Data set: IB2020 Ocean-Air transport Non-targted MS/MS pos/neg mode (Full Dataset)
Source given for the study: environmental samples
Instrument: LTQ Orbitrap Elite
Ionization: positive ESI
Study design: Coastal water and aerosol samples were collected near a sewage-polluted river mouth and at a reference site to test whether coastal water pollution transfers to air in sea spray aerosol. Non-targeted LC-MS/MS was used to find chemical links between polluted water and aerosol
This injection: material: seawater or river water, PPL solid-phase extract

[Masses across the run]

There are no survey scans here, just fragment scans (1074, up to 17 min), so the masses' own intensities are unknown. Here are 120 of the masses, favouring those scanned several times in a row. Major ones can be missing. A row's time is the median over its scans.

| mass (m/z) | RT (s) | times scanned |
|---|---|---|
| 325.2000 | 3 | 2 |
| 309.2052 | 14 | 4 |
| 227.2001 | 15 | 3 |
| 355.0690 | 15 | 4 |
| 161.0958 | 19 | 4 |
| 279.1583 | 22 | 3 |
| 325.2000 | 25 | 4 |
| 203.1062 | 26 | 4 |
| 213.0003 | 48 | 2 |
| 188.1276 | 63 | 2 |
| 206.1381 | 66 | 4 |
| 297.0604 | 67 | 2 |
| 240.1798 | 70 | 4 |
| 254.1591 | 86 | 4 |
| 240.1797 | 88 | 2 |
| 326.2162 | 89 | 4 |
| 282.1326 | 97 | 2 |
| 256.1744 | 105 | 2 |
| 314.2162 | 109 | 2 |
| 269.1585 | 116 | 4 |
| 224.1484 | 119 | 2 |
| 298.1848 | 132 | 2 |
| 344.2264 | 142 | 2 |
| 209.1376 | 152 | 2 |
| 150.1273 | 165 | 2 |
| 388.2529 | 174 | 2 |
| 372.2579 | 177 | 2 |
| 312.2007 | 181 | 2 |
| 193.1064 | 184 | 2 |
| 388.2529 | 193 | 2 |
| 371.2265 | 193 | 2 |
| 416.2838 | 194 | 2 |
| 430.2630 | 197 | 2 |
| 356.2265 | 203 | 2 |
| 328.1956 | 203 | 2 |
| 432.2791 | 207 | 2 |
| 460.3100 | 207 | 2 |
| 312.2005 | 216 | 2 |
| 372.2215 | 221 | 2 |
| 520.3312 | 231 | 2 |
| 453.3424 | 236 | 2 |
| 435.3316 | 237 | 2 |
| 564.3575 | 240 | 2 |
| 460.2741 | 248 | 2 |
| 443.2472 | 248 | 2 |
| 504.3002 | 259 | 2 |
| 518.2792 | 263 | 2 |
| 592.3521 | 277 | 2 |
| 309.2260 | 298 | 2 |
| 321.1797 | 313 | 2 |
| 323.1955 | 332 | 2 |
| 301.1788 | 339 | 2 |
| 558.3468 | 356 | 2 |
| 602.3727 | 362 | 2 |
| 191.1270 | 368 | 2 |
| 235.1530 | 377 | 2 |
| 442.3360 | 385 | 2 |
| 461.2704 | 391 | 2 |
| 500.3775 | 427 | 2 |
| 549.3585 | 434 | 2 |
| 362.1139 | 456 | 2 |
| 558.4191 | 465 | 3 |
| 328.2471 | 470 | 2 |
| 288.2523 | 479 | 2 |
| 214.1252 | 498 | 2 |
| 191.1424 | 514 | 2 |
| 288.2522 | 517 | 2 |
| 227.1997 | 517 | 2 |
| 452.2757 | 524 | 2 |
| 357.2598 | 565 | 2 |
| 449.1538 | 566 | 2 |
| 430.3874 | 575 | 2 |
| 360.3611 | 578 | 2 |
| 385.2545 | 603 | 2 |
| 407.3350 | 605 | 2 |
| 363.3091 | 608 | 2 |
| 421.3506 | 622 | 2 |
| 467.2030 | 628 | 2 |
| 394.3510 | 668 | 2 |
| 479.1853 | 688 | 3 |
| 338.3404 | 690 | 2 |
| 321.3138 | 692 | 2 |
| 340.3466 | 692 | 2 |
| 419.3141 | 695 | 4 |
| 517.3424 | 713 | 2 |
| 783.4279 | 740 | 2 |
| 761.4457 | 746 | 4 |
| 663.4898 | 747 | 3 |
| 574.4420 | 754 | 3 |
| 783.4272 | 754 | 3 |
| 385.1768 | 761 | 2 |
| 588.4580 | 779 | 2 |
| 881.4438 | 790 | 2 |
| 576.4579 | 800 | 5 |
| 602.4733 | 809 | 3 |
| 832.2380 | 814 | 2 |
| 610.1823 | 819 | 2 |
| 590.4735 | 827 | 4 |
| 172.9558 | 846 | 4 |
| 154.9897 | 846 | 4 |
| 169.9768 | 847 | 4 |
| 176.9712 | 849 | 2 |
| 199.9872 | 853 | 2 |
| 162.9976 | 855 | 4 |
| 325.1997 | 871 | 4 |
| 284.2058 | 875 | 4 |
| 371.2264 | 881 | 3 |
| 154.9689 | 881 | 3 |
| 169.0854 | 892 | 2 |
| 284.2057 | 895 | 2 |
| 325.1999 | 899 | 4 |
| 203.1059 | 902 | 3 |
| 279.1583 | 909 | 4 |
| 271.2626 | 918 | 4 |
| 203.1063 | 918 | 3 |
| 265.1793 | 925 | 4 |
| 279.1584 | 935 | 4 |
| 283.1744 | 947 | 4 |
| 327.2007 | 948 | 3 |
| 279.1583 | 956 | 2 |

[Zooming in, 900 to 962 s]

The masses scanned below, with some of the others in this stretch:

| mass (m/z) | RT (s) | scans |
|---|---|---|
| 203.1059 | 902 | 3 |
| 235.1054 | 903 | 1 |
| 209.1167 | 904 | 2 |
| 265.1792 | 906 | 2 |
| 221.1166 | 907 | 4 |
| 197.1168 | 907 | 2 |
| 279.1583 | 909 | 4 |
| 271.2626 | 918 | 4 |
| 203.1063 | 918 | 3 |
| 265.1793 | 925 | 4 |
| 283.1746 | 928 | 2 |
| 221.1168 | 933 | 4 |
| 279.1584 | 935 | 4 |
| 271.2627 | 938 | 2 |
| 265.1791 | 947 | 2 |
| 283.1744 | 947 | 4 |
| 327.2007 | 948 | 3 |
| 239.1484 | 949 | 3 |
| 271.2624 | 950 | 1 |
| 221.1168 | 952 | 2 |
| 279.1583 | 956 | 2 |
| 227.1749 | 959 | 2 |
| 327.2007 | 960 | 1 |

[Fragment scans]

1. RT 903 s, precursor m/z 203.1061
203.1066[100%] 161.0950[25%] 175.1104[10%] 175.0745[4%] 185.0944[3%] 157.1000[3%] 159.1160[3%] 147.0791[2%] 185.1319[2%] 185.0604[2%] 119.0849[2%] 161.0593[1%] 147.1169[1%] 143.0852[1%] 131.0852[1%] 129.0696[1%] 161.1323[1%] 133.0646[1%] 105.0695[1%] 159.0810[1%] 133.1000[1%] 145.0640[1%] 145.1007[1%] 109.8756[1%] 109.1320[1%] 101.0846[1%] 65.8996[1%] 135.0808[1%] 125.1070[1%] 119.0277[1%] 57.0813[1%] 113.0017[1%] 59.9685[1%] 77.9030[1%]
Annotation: Composition C13H15O2+; not identified further. Confidence 1.00.

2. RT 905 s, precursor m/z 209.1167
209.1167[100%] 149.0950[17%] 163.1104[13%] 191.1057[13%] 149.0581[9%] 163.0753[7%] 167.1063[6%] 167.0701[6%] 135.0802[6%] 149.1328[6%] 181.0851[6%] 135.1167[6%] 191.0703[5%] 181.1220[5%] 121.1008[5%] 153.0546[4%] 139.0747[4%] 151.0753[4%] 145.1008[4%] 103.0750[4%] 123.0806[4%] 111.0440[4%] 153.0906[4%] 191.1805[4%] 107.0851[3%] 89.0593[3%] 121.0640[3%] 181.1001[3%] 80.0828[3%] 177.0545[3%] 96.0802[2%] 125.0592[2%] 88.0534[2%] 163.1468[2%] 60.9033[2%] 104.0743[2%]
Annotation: Composition C12H17O3+; not identified further. Confidence 0.99.

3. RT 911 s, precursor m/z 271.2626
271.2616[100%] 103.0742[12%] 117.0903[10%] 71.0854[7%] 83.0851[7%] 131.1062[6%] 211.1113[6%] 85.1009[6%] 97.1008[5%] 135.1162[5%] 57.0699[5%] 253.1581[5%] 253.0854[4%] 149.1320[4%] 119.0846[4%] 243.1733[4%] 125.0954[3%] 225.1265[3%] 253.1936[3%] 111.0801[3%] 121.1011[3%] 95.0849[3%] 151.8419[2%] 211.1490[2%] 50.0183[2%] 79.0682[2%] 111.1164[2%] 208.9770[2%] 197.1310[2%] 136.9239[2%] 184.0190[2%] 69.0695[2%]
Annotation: C17H35O2+; most likely C17H34O2 as [M+H]+. No structure assigned. Confidence 0.94.

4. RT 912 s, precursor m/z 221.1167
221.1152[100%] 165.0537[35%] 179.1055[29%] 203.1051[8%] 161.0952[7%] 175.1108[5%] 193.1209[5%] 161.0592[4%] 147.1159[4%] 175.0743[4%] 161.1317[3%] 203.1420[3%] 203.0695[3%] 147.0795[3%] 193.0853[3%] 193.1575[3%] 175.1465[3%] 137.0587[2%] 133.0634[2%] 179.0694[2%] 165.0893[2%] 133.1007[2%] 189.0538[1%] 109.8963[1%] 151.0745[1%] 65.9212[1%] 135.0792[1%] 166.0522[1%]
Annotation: Composition C13H17O3+; not identified further. Confidence 1.00.

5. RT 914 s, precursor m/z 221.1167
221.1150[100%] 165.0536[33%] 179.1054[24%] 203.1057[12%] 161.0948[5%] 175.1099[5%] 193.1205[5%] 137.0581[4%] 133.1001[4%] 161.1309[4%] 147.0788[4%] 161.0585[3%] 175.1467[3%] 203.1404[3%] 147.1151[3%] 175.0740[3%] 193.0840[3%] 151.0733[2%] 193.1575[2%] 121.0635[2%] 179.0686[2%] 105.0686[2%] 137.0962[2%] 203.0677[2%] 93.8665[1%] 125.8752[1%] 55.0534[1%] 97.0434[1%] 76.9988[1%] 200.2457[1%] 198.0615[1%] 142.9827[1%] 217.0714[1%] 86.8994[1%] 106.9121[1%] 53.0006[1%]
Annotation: Composition C13H17O3+; not identified further. Confidence 1.00.

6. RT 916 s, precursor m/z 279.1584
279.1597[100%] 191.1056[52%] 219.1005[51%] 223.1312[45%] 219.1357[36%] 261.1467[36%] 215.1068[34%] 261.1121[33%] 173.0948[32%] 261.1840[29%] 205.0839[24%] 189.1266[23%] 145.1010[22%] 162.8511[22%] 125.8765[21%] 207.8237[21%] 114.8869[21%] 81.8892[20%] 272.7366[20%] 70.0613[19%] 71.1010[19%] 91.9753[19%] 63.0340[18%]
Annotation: Composition C16H23O4+; not identified further. Confidence 0.97.

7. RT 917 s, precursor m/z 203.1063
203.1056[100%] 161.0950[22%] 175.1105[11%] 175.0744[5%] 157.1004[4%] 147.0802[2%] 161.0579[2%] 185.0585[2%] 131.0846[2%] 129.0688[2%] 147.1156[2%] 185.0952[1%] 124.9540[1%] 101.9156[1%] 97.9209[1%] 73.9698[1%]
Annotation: Composition C13H15O2+; not identified further. Confidence 1.00.

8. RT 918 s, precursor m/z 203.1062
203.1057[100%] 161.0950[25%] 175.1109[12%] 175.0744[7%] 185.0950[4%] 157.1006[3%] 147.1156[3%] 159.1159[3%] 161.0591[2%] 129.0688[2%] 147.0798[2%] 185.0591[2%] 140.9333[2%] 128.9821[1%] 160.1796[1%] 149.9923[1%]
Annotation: Composition C13H15O2+; not identified further. Confidence 1.00.

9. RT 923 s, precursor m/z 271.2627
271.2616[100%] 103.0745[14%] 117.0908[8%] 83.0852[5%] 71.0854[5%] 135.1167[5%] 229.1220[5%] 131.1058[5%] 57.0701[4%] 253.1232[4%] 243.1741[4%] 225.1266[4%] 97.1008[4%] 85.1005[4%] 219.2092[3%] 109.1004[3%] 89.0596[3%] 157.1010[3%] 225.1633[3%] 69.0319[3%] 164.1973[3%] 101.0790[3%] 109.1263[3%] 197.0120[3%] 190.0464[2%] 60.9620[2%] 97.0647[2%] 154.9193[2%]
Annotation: Composition C17H35O2+; not identified further. Confidence 0.99. Class: Fatty Acyls.
Structure candidates for C17H34O2 [M+H]+, most likely first:
  Methyl hexadecanoate, CCCCCCCCCCCCCCCC(=O)OC: 0.07
  Ethyl pentadecanoate, CCCCCCCCCCCCCCC(=O)OCC: 0.04
  other: 0.89

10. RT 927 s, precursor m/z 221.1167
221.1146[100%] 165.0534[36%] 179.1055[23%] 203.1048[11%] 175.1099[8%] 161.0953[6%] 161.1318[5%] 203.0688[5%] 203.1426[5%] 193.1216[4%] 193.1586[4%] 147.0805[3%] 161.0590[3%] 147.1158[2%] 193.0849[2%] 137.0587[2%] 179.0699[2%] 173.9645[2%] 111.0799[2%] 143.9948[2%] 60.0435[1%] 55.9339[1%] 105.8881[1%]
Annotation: Composition C13H17O3+; not identified further. Confidence 1.00.

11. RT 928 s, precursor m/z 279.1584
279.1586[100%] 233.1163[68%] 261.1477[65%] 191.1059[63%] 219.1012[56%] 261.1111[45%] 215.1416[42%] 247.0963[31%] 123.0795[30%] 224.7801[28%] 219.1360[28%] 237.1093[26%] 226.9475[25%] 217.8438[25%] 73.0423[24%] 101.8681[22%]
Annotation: Composition C16H23O4+; not identified further. Confidence 0.98.

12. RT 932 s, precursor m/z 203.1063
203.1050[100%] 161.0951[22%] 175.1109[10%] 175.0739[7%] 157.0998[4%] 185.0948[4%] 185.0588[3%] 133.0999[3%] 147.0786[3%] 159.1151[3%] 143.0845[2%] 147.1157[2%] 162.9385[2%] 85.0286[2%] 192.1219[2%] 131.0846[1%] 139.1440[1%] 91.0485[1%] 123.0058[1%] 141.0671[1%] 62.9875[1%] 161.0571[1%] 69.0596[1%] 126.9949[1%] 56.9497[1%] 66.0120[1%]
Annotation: Composition C13H15O2+; not identified further. Confidence 1.00.

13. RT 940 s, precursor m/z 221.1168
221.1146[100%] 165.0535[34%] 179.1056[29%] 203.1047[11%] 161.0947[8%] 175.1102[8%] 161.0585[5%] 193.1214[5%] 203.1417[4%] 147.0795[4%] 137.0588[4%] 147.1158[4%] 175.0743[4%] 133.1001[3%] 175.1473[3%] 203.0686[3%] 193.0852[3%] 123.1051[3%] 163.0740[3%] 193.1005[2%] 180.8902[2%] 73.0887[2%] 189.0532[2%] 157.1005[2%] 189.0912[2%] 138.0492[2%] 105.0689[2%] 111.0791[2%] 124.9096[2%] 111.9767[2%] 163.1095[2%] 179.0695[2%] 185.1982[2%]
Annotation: Composition C13H17O3+; not identified further. Confidence 1.00.

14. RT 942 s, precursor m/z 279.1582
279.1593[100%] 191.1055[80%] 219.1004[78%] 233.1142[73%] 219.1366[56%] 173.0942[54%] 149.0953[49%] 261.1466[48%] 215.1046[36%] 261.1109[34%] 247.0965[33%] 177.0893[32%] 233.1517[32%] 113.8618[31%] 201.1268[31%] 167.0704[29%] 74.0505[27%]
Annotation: Composition C16H23O4+; not identified further. Confidence 0.99.
Structure candidates for C16H24O5 [M+H-H2O]+, most likely first:
  Gregatin F1, CCCC1=C(C(=O)OC)C(=O)C(C)(C=CCCC(C)O)O1: 0.10
  Pestalotheol J, CC(C)=CC(=O)C1=CC(O)C2(O)CC(C(C)(C)O)OC2C1: 0.04
  other: 0.86

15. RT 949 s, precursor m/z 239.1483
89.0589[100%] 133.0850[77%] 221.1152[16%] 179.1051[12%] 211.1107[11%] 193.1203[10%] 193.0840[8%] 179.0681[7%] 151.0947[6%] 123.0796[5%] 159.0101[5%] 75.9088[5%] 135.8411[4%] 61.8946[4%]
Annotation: By mass alone: 133.0850 C6H13O3+, 89.0589 C4H9O2+. Ranked ion formulas (unconfirmed): C10H23O6+, score 0.48. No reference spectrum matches.

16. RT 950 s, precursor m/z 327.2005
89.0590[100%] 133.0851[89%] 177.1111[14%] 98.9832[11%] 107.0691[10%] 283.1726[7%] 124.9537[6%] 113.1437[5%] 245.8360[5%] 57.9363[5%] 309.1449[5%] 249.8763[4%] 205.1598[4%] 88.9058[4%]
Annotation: [M+H]+ of C14H30O8; probably heptaethylene glycol, OCCOCCOCCOCCOCCOCCOCCO or a near isomer. Confidence 0.79.
Structure candidates for C14H30O8 [M+H]+, most likely first:
  heptaethylene glycol, OCCOCCOCCOCCOCCOCCOCCO: 0.43
  other: 0.57

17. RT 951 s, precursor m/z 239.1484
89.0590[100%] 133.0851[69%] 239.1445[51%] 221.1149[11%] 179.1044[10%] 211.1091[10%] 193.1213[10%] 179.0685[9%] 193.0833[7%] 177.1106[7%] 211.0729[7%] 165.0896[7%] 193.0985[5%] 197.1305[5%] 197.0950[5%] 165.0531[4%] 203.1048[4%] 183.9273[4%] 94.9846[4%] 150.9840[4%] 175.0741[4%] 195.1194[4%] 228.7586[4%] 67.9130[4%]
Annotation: By mass alone: 133.0851 C6H13O3+, 89.0590 C4H9O2+. Ranked ion formulas (unconfirmed): C10H23O6+, score 0.47. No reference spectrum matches.

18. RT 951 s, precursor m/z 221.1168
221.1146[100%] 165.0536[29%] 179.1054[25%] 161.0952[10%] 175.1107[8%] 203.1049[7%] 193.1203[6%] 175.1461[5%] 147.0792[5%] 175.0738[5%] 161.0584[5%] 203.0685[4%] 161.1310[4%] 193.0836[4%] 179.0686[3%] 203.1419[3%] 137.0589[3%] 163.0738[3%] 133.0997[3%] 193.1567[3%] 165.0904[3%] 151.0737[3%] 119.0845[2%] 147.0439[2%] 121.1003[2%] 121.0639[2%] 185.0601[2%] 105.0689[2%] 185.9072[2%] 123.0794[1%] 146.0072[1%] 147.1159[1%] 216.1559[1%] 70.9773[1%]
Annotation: Composition C13H17O3+; not identified further. Confidence 1.00.

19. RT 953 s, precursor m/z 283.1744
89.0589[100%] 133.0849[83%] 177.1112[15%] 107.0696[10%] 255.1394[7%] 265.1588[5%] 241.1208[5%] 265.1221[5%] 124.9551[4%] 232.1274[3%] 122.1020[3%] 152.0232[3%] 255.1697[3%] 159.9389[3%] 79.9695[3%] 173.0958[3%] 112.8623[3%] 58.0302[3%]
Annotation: [M+H]+ of C12H26O7; probably Hexaethylene glycol, OCCOCCOCCOCCOCCOCCO or a near isomer. Confidence 0.80. Class: Organooxygen compounds.
Structure candidates for C12H26O7 [M+H]+, most likely first:
  Hexaethylene glycol, OCCOCCOCCOCCOCCOCCO: 0.41
  other: 0.59

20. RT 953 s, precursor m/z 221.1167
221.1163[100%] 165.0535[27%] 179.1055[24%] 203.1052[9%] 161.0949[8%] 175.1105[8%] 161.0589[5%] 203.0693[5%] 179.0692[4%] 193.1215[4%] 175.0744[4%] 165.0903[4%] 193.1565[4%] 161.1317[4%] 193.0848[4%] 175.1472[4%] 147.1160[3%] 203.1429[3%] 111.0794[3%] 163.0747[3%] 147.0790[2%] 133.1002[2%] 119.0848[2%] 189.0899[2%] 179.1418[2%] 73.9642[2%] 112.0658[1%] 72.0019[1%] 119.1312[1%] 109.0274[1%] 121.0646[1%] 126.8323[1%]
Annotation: Composition C13H17O3+; not identified further. Confidence 1.00.

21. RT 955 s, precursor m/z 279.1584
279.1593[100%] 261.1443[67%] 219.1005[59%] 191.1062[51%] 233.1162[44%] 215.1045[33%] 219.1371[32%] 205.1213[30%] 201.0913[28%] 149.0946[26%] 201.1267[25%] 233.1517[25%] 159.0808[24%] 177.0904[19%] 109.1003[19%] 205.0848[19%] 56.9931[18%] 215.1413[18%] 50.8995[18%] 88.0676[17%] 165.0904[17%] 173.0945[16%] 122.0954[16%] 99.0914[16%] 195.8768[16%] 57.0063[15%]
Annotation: Mass differences fit CH2O2 to 233.1517, C2H6O to 233.1162, C2H4O2 to 219.1371, CH2O2 + H2O to 215.1413. C16H23O4+; most likely C16H22O4 as [M+H]+. No structure assigned. Confidence 0.84.
Structure candidates for C16H22O4 [M+H]+, most likely first:
  Mochiquinone, CC(C)=CCCC(C)C1=C(O)C(=O)C(C)=C(CO)C1=O: 0.06
  CCCC1=C(C)C(=O)C(C(C)(C)CC(=O)O)=C(C)C1=O: 0.05
  other: 0.89

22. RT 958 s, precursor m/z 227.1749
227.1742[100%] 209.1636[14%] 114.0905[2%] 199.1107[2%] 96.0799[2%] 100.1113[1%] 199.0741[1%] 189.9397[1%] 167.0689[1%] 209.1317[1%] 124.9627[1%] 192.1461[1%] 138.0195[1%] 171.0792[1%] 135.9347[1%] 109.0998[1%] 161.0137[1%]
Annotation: Mass differences fit H2O to 209.1636. Composition C12H23N2O2+; not identified further. This scan alone may not settle the call. Confidence 0.97.

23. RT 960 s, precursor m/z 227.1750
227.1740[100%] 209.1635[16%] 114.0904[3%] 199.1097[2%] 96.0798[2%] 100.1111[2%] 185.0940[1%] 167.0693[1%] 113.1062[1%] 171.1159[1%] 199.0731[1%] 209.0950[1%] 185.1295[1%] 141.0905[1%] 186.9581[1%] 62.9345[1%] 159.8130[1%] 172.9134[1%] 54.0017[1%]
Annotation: Mass differences fit H2O to 209.1635. Composition C12H23N2O2+; not identified further. This scan alone may not settle the call. Confidence 0.97.

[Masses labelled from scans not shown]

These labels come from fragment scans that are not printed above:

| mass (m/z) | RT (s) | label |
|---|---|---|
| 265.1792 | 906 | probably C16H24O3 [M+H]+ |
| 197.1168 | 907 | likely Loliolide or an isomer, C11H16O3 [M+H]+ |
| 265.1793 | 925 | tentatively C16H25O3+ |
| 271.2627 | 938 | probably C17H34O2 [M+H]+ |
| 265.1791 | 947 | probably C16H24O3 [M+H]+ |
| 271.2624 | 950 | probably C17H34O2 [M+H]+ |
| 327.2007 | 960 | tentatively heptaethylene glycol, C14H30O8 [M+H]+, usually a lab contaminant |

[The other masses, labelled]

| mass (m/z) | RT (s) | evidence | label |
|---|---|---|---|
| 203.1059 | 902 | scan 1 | C13H15O2+ |
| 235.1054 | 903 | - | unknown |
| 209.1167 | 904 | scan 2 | C12H17O3+ |
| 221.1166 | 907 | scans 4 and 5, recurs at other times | C13H17O3+ (perhaps background, or a peak's tail) |
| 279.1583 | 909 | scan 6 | C16H23O4+ |
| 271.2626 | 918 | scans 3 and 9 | probably C17H34O2 [M+H]+ |
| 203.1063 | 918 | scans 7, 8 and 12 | C13H15O2+ |
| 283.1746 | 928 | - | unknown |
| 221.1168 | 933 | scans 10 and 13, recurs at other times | C13H17O3+ (perhaps background, or a peak's tail) |
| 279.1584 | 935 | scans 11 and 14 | C16H23O4+ |
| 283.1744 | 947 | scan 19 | likely Hexaethylene glycol or an isomer, C12H26O7 [M+H]+, usually a lab contaminant |
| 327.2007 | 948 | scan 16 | likely heptaethylene glycol or an isomer, C14H30O8 [M+H]+, usually a lab contaminant |
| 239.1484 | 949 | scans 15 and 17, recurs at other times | unknown (perhaps background, or a peak's tail) |
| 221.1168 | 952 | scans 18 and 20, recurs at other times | C13H17O3+ (perhaps background, or a peak's tail) |
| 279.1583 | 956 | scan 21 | probably C16H22O4 [M+H]+ |
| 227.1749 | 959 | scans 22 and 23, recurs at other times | probably C12H23N2O2+ (perhaps background, or a peak's tail) |